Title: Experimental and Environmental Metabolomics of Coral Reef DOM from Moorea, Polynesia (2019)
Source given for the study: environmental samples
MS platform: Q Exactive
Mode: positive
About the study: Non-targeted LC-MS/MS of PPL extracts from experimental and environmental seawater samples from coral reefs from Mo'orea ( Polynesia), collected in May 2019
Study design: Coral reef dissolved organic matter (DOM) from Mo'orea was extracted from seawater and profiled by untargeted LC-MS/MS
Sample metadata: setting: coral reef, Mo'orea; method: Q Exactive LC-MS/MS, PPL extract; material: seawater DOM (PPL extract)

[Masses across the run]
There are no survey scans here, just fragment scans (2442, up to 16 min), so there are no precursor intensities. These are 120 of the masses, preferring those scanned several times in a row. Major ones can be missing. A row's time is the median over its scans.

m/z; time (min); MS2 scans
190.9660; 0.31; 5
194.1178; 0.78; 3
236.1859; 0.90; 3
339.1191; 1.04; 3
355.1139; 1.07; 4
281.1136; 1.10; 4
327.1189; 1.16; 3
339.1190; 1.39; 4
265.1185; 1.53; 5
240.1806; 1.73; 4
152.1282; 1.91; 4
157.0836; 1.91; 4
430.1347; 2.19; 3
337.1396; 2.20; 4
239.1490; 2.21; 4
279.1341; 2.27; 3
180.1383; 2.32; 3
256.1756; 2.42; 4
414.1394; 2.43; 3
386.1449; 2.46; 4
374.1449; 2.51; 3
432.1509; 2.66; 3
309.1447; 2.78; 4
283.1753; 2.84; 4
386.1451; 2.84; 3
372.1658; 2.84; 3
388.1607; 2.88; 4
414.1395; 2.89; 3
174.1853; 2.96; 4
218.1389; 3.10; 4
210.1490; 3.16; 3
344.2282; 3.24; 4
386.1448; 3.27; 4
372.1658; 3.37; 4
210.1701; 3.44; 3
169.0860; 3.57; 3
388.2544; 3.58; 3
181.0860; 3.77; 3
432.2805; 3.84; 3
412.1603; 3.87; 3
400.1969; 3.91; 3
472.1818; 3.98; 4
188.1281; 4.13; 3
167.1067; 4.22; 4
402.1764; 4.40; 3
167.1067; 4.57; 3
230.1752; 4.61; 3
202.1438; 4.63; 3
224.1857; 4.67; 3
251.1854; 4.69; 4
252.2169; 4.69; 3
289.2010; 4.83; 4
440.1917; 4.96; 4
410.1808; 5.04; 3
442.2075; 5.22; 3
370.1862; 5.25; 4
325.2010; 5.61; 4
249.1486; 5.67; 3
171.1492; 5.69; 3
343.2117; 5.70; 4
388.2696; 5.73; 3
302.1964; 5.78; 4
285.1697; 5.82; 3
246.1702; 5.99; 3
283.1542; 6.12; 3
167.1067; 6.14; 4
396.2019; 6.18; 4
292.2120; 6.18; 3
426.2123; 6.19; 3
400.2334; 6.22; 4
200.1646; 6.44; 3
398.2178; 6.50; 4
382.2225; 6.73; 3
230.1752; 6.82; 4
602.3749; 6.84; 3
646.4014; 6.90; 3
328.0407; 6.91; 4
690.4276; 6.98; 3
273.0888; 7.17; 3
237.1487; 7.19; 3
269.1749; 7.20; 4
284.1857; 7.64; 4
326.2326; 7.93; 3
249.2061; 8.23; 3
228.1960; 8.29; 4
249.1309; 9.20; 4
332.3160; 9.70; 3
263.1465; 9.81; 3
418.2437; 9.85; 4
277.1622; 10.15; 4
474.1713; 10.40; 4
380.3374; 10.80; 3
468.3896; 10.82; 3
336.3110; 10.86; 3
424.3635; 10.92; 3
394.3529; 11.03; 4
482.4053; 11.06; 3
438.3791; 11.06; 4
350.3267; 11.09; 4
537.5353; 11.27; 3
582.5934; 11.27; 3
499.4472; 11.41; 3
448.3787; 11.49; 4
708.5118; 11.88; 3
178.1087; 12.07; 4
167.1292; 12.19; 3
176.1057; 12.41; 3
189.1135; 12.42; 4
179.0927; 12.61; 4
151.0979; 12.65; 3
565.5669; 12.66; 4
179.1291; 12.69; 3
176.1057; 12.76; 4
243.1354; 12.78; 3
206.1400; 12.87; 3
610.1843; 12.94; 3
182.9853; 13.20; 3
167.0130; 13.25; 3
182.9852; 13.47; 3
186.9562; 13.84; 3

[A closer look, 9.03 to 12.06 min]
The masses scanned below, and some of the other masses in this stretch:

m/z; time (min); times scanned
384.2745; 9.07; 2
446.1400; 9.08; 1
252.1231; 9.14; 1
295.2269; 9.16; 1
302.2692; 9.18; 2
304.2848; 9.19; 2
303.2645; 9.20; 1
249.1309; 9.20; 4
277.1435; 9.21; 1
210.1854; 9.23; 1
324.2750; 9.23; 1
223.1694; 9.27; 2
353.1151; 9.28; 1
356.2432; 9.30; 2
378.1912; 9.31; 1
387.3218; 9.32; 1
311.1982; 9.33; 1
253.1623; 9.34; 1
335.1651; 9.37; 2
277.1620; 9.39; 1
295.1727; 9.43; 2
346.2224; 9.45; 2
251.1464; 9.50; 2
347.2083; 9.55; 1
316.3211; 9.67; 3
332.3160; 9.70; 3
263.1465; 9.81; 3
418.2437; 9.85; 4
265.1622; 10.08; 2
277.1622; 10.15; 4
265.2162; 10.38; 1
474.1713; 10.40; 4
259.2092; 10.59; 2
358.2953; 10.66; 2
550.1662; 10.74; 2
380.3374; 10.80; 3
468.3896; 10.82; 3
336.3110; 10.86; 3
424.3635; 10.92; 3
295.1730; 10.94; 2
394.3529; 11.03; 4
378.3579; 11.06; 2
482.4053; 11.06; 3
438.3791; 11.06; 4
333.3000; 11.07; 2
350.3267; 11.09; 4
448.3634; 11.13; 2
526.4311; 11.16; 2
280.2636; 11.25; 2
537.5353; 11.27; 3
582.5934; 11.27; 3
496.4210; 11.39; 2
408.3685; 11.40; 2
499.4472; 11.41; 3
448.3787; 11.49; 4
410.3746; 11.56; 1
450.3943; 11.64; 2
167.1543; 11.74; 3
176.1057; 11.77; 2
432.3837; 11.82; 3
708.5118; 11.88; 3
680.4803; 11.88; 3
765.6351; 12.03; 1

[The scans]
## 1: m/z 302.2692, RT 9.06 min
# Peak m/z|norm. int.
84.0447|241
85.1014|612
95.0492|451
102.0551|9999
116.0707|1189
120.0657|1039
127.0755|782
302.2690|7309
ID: [M+H]+ of C17H35NO3; probably CCCCCCCCCCCCCNC(C(=O)O)C(C)O or a near isomer.
Possible structures for C17H35NO3 [M+H]+ (probability):
- CCCCCCCCCCCCCNC(C(=O)O)C(C)O (0.22)
- not listed (0.78)
Fragment ions:
- m/z 85.1014 C6H13+
- m/z 95.0492 C6H7O+
- m/z 102.0551 C4H8NO2+
- m/z 116.0707 C5H10NO2+
- m/z 120.0657 C4H10NO3+
- m/z 127.0755 C7H11O2+
- m/z 302.2690 C17H36NO3+ (precursor)

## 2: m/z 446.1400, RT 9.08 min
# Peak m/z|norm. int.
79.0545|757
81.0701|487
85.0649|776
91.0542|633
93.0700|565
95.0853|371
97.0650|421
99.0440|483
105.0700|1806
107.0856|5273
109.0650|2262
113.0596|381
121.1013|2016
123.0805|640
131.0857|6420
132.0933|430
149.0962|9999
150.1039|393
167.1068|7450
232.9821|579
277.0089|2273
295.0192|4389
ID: Low-mass fragments fit 167.1068 C10H15O2+, 149.0962 C10H13O+, 131.0857 C10H11+, 123.0805 C8H11O+, 121.1013 C9H13+, 109.0650 C7H9O+, 107.0856 C8H11+, 105.0700 C8H9+, 93.0700 C7H9+, 91.0542 C7H7+, 85.0649 C5H9O+, 79.0545 C6H7+. No formula scored well. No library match.

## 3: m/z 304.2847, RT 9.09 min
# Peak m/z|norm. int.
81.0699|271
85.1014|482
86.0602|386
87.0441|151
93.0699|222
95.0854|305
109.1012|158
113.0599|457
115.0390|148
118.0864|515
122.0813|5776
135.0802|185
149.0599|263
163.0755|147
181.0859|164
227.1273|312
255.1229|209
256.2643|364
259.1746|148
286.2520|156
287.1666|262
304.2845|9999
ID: C17H38NO3+; most likely C17H37NO3 as [M+H]+. No structure assigned.
Possible structures for C17H37NO3 [M+H]+ (probability):
- N,N-bis(2-hydroxyethyl)tridecan-1-amine oxide, CCCCCCCCCCCCC[N+]([O-])(CCO)CCO (0.46)
- not listed (0.54)
Fragment ions:
- m/z 81.0699 C6H9+
- m/z 85.1014 C6H13+
- m/z 86.0602 C4H8NO+
- m/z 95.0854 C7H11+
- m/z 113.0599 C6H9O2+
- m/z 118.0864 C5H12NO2+
- m/z 122.0813 C4H12NO3+
- m/z 256.2643 C16H34NO+ (CH4O2 lost)
- m/z 304.2845 C17H38NO3+ (precursor)

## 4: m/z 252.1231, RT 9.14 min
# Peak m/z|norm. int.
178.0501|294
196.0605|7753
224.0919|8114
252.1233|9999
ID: [M+H]+ of C13H17NO4, probably CCOC(=O)c1cc(C(=O)OCC)c(C)nc1C. Likely class: Pyridines and derivatives.
Possible structures for C13H17NO4 [M+H]+ (probability):
- CCOC(=O)c1cc(C(=O)OCC)c(C)nc1C (0.73)
- diethyl 2-ethylpyridine-3,5-dicarboxylate, CCOC(=O)c1cnc(CC)c(C(=O)OCC)c1 (0.08)
- not listed (0.19)
Fragment ions:
- m/z 196.0605 C9H10NO4+ (C4H8 lost)
- m/z 224.0919 C11H14NO4+ (C2H4 lost)
- m/z 252.1233 C13H18NO4+ (precursor)

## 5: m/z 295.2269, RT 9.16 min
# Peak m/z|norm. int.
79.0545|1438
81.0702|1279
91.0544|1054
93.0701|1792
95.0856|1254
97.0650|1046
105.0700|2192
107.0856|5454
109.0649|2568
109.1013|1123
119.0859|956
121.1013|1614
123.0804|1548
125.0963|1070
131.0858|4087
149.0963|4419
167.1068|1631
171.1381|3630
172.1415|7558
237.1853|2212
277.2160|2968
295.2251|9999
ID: Neutral losses: H2O to 277.2160. Low-mass fragments fit 171.1381 C10H19O2+, 167.1068 C10H15O2+, 149.0963 C10H13O+, 125.0963 C8H13O+, 123.0804 C8H11O+, 121.1013 C9H13+, 119.0859 C9H11+, 109.1013 C8H13+, 109.0649 C7H9O+, 107.0856 C8H11+, 105.0700 C8H9+, 97.0650 C6H9O+, 95.0856 C7H11+, 93.0701 C7H9+, 91.0544 C7H7+, 81.0702 C6H9+, 79.0545 C6H7+. No formula scored well. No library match.

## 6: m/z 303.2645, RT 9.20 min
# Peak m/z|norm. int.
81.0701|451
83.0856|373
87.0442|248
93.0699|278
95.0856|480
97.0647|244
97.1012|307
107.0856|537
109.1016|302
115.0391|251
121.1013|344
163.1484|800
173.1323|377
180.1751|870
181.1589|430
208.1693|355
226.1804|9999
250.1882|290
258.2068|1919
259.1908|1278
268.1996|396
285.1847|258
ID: Ion formula probably C16H35N2O3+.
Fragment ions:
- m/z 81.0701 C6H9+
- m/z 95.0856 C7H11+
- m/z 107.0856 C8H11+
- m/z 163.1484 C12H19+
- m/z 226.1804 C13H24NO2+
- m/z 258.2068 C14H28NO3+ (C2H7N lost)

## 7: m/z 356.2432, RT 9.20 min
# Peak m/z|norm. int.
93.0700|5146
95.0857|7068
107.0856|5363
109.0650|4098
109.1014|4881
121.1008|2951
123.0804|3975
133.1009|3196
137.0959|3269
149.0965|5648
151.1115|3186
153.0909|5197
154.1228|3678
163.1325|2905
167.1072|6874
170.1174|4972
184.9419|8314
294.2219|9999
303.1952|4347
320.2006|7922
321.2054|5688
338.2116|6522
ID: Composition C19H34NO5+; not identified further. This scan alone may not settle the call.
Fragment ions:
- m/z 93.0700 C7H9+
- m/z 95.0857 C7H11+
- m/z 107.0856 C8H11+
- m/z 109.0650 C7H9O+
- m/z 109.1014 C8H13+
- m/z 121.1008 C9H13+
- m/z 123.0804 C8H11O+
- m/z 133.1009 C10H13+
- m/z 137.0959 C9H13O+
- m/z 149.0965 C10H13O+
- m/z 151.1115 C10H15O+
- m/z 153.0909 C9H13O2+
- m/z 154.1228 C9H16NO+
- m/z 163.1325 C8H19O3+
- m/z 167.1072 C10H15O2+
- m/z 170.1174 C9H16NO2+
- m/z 303.1952 C19H27O3+ (2 H2O + NH3 lost)
- m/z 321.2054 C19H29O4+ (H2O + NH3 lost)

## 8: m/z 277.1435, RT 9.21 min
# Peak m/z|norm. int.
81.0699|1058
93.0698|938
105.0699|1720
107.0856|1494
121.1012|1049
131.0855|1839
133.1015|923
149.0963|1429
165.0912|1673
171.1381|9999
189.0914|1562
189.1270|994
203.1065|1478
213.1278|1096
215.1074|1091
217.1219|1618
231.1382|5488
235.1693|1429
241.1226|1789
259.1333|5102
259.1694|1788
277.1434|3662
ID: Composition C16H21O4+; not identified further.
Fragment ions:
- m/z 81.0699 C6H9+
- m/z 93.0698 C7H9+
- m/z 105.0699 C8H9+
- m/z 107.0856 C8H11+
- m/z 121.1012 C9H13+
- m/z 131.0855 C10H11+
- m/z 133.1015 C10H13+
- m/z 149.0963 C10H13O+
- m/z 165.0912 C10H13O2+
- m/z 189.0914 C12H13O2+ (C4H8O2 lost)
- m/z 189.1270 C13H17O+ (C3H4O3 lost)
- m/z 203.1065 C13H15O2+ (C3H6O2 lost)
- m/z 213.1278 C15H17O+ (CH2O2 + H2O lost)
- m/z 215.1074 C14H15O2+ (C2H6O2 lost)
- m/z 217.1219 C14H17O2+ (C2H4O2 lost)
- m/z 231.1382 C15H19O2+ (CH2O2 lost)
- m/z 241.1226 C16H17O2+ (2 H2O lost)
- m/z 259.1333 C16H19O3+ (H2O lost)
- m/z 277.1434 C16H21O4+ (precursor)

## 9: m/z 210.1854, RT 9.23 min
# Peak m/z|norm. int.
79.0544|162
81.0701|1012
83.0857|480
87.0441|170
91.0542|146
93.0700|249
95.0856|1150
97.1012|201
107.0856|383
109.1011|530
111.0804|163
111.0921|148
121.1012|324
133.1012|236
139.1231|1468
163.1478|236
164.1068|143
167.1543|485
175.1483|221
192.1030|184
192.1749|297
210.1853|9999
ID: Composition C13H24NO+; not identified further.
Fragment ions:
- m/z 79.0544 C6H7+
- m/z 81.0701 C6H9+
- m/z 83.0857 C6H11+
- m/z 91.0542 C7H7+
- m/z 93.0700 C7H9+
- m/z 95.0856 C7H11+
- m/z 97.1012 C7H13+
- m/z 107.0856 C8H11+
- m/z 109.1011 C8H13+
- m/z 111.0804 C7H11O+ (C6H13N lost)
- m/z 121.1012 C9H13+ (C4H11NO lost)
- m/z 133.1012 C10H13+
- m/z 163.1478 C12H19+ (CH5NO lost)
- m/z 175.1483 C13H19+ (H2O + NH3 lost)
- m/z 192.1749 C13H22N+ (H2O lost)
- m/z 210.1853 C13H24NO+ (precursor)

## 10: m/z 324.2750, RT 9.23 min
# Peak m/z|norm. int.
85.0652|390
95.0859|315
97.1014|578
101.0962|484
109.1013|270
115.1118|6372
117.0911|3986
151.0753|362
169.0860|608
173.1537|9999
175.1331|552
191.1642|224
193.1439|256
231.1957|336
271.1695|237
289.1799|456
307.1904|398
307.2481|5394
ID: Neutral losses: NH3 to 307.2481. Low-mass fragments fit 117.0911 C6H13O2+, 115.1118 C7H15O+, 97.1014 C7H13+. No formula scored well. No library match.

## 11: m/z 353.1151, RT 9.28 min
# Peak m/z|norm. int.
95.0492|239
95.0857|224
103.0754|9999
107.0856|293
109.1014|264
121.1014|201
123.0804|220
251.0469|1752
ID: C17H22O6P+; most likely C17H21O6P as [M+H]+. No structure assigned. Likely class: Organic phosphoric acids and derivatives.
Possible structures for C17H21O6P [M+H]+ (probability):
- COCCOCCOP(=O)(Oc1ccccc1)Oc1ccccc1 (in silico) (0.18)
- not listed (0.82)
Fragment ions:
- m/z 103.0754 C5H11O2+
- m/z 251.0469 C12H12O4P+

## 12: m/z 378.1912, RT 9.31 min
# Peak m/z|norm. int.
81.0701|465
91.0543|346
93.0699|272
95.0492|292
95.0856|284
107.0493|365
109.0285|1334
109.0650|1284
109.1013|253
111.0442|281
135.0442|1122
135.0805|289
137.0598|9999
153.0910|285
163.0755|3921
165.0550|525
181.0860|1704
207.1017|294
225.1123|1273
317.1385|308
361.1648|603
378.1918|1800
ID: Tentatively Dibenzo-18-crown-6, c1ccc2c(c1)OCCOCCOc1ccccc1OCCOCCO2 (C20H24O6, [M+NH4]+). Likely class: Organooxygen compounds.
Possible structures for C20H24O6 [M+NH4]+ (probability):
- Dibenzo-18-crown-6, c1ccc2c(c1)OCCOCCOc1ccccc1OCCOCCO2 (0.68)
- c1ccc2c(c1)OCCOCCOCCOc1ccccc1OCCO2 (0.07)
- not listed (0.25)
Fragment ions:
- m/z 81.0701 C6H9+
- m/z 109.0285 C6H5O2+
- m/z 109.0650 C7H9O+
- m/z 135.0442 C8H7O2+
- m/z 137.0598 C8H9O2+
- m/z 163.0755 C10H11O2+
- m/z 165.0550 C9H9O3+
- m/z 181.0860 C10H13O3+
- m/z 225.1123 C12H17O4+
- m/z 361.1648 C20H25O6+ (NH3 lost)
- m/z 378.1918 C20H28NO6+ (precursor)

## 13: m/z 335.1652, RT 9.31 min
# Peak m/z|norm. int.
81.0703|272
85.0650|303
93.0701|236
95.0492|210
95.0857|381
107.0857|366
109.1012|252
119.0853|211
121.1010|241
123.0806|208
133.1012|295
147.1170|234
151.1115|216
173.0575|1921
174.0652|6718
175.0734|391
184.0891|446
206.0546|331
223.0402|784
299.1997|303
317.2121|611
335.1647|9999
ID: C17H28NaO3S+; most likely C17H28O3S as [M+Na]+. No structure assigned.
Fragment ions:
- m/z 81.0703 C6H9+
- m/z 85.0650 C5H9O+
- m/z 95.0857 C7H11+
- m/z 107.0857 C8H11+
- m/z 133.1012 C10H13+
- m/z 173.0575 C9H10NaO2+
- m/z 174.0652 C9H11NaO2+•
- m/z 175.0734 C9H12NaO2+
- m/z 223.0402 C9H12NaO3S+
- m/z 335.1647 C17H28NaO3S+ (precursor)

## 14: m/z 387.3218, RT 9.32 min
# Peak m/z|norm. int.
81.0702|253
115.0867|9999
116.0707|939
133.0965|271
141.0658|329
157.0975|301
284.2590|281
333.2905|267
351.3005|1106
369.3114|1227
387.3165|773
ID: Tentatively 3-hydroxyhexadecanoyl ornithine, CCCCCCCCCCCCCC(O)CC(=O)NC(CCCN)C(=O)O or a related isomer (C21H42N2O4, [M+H]+). Likely class: Carboxylic acids and derivatives.
Fragment ions:
- m/z 115.0867 C5H11N2O+
- m/z 116.0707 C5H10NO2+
- m/z 351.3005 C21H39N2O2+ (2 H2O lost)
- m/z 369.3114 C21H41N2O3+ (H2O lost)

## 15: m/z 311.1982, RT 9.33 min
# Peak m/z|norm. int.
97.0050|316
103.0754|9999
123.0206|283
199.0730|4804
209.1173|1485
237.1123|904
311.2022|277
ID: Ion formula probably C14H32O5P+. This spectrum alone may not be enough to confirm it.
Fragment ions:
- m/z 103.0754 C5H11O2+
- m/z 199.0730 C6H16O5P+

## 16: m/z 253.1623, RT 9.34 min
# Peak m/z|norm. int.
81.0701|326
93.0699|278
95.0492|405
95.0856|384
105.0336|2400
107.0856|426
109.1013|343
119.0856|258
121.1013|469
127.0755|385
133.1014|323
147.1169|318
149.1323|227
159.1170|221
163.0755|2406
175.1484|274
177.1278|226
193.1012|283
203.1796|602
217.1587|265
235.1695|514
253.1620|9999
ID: Low-mass fragments fit 149.1323 C11H17+, 147.1169 C11H15+, 133.1014 C10H13+, 121.1013 C9H13+, 119.0856 C9H11+, 109.1013 C8H13+, 107.0856 C8H11+, 95.0856 C7H11+, 95.0492 C6H7O+, 93.0699 C7H9+, 81.0701 C6H9+. No formula scored well. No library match.

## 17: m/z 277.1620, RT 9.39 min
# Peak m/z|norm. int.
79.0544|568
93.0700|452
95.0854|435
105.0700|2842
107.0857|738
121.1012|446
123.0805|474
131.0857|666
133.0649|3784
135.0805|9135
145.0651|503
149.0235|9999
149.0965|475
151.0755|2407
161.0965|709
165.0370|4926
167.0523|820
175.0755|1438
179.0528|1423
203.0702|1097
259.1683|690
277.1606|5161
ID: Low-mass fragments fit 135.0805 C9H11O+, 131.0857 C10H11+, 107.0857 C8H11+, 105.0700 C8H9+, 79.0544 C6H7+. No formula scored well. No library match.

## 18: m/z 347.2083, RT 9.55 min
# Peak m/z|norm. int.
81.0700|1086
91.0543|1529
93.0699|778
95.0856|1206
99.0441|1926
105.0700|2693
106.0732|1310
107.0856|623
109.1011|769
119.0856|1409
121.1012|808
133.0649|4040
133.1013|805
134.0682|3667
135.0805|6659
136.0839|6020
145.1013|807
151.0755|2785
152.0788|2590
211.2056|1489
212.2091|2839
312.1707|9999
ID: Ion formula probably C17H32NO4S+. What was isolated is the M+1 isotope of that ion.

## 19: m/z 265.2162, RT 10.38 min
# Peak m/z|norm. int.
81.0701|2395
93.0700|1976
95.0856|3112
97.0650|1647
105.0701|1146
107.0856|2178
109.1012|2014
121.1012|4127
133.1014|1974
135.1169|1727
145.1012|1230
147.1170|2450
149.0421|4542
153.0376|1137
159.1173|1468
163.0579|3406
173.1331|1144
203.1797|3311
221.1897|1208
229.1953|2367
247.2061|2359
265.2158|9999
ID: Composition C17H29O2+; not identified further.
Fragment ions:
- m/z 81.0701 C6H9+
- m/z 93.0700 C7H9+
- m/z 95.0856 C7H11+
- m/z 97.0650 C6H9O+
- m/z 105.0701 C8H9+
- m/z 107.0856 C8H11+
- m/z 109.1012 C8H13+
- m/z 121.1012 C9H13+
- m/z 133.1014 C10H13+
- m/z 135.1169 C10H15+
- m/z 145.1012 C11H13+
- m/z 147.1170 C11H15+
- m/z 203.1797 C15H23+ (C2H6O2 lost)
- m/z 221.1897 C15H25O+ (C2H4O lost)
- m/z 229.1953 C17H25+ (2 H2O lost)
- m/z 247.2061 C17H27O+ (H2O lost)
- m/z 265.2158 C17H29O2+ (precursor)

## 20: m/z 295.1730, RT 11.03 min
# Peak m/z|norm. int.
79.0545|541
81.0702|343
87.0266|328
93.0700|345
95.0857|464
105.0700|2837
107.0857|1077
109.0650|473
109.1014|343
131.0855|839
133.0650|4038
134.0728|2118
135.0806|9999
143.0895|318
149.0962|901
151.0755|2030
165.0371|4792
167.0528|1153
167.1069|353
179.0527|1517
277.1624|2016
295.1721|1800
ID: Ion formula probably C17H27O2S+.
Fragment ions:
- m/z 79.0545 C6H7+
- m/z 95.0857 C7H11+
- m/z 105.0700 C8H9+
- m/z 107.0857 C8H11+
- m/z 109.0650 C7H9O+
- m/z 131.0855 C10H11+
- m/z 133.0650 C9H9O+
- m/z 134.0728 C9H10O+•
- m/z 135.0806 C9H11O+
- m/z 149.0962 C10H13O+
- m/z 151.0755 C9H11O2+
- m/z 165.0371 C9H9OS+
- m/z 167.0528 C9H11OS+
- m/z 179.0527 C10H11OS+
- m/z 277.1624 C17H25OS+ (H2O lost)
- m/z 295.1721 C17H27O2S+ (precursor)

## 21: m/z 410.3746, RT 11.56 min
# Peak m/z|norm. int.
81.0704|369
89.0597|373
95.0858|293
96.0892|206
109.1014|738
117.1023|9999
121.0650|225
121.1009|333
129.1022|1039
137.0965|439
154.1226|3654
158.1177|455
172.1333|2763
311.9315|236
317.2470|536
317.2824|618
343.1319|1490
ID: Low-mass fragments fit 172.1333 C9H18NO2+, 154.1226 C9H16NO+, 129.1022 C6H13N2O+, 117.1023 C5H13N2O+, 109.1014 C8H13+. Candidate ion formulas, none certain: C24H48N3O2+ 0.38. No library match.

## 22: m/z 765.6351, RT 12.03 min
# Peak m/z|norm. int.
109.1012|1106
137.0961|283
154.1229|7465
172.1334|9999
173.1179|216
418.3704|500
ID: Low-mass fragments fit 172.1334 C9H18NO2+, 154.1229 C9H16NO+, 109.1012 C8H13+. No formula scored well. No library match.

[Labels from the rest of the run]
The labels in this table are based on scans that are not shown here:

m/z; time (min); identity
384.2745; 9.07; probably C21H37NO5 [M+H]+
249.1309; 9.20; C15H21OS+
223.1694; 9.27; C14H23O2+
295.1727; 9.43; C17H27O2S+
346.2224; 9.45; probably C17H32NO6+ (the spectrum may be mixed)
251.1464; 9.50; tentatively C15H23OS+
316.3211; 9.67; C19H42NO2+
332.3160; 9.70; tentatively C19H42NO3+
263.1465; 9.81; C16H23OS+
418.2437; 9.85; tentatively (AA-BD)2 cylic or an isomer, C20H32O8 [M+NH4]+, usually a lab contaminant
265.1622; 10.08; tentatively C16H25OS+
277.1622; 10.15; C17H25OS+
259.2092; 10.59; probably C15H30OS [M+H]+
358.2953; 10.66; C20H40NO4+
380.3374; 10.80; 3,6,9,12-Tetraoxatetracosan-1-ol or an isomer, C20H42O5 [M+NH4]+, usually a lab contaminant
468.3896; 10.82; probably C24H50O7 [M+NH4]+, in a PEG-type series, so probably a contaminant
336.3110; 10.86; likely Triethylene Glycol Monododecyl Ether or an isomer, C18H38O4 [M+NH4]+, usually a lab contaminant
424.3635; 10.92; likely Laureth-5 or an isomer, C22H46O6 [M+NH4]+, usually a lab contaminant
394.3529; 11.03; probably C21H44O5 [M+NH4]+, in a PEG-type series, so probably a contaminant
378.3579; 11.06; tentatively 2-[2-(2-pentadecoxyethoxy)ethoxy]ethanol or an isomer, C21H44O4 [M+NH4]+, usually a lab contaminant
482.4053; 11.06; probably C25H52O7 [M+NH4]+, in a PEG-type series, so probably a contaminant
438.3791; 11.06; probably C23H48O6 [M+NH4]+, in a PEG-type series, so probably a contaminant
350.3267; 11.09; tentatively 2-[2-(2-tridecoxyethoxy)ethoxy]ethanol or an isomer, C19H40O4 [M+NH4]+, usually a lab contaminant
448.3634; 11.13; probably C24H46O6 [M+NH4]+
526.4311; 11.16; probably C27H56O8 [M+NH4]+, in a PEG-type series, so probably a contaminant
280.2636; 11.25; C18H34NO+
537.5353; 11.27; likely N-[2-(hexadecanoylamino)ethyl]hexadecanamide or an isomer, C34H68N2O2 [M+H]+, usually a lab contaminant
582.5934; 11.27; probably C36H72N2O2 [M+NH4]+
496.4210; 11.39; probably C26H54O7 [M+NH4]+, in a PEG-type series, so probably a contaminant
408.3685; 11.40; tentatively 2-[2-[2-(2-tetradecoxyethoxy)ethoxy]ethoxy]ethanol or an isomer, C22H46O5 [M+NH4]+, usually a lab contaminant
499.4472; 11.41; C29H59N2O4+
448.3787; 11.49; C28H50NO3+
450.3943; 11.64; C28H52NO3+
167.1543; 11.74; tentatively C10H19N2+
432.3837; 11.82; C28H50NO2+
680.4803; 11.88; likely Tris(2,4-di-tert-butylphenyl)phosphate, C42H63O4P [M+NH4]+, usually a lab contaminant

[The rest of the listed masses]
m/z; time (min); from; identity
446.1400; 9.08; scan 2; unassigned
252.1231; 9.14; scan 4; likely CCOC(=O)c1cc(C(=O)OCC)c(C)nc1C, C13H17NO4 [M+H]+
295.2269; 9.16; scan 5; unassigned
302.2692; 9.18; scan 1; likely CCCCCCCCCCCCCNC(C(=O)O)C(C)O or an isomer, C17H35NO3 [M+H]+
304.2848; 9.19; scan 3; probably C17H37NO3 [M+H]+
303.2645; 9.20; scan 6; tentatively C16H35N2O3+
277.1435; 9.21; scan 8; C16H21O4+
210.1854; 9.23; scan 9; C13H24NO+
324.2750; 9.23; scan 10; unassigned
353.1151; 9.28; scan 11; probably C17H21O6P [M+H]+
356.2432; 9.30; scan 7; probably C19H34NO5+
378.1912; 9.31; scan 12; tentatively Dibenzo-18-crown-6, C20H24O6 [M+NH4]+, usually a lab contaminant
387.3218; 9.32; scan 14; tentatively 3-hydroxyhexadecanoyl ornithine or an isomer, C21H42N2O4 [M+H]+
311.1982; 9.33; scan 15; tentatively C14H32O5P+
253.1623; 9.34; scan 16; unassigned
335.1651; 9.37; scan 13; probably C17H28O3S [M+Na]+
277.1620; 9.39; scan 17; unassigned
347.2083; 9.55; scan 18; perhaps an isotope peak of C17H32NO4S+
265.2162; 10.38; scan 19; C17H29O2+
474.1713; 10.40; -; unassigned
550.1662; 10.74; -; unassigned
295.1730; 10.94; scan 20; tentatively C17H27O2S+
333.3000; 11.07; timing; probably [M+H]+ of the molecule that gives 350.3267 (tentatively 2-[2-(2-tridecoxyethoxy)ethoxy]ethanol or an isomer), usually a lab contaminant
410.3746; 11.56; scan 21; unassigned
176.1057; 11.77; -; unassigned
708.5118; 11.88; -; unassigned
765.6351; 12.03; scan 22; unassigned

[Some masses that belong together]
- At 11.09 min, 2 masses probably come from one molecule, tentatively 2-[2-(2-tridecoxyethoxy)ethoxy]ethanol or an isomer (C19H40O4), usually a lab contaminant: 350.3267 [M+NH4]+ and 333.3000 [M+H]+.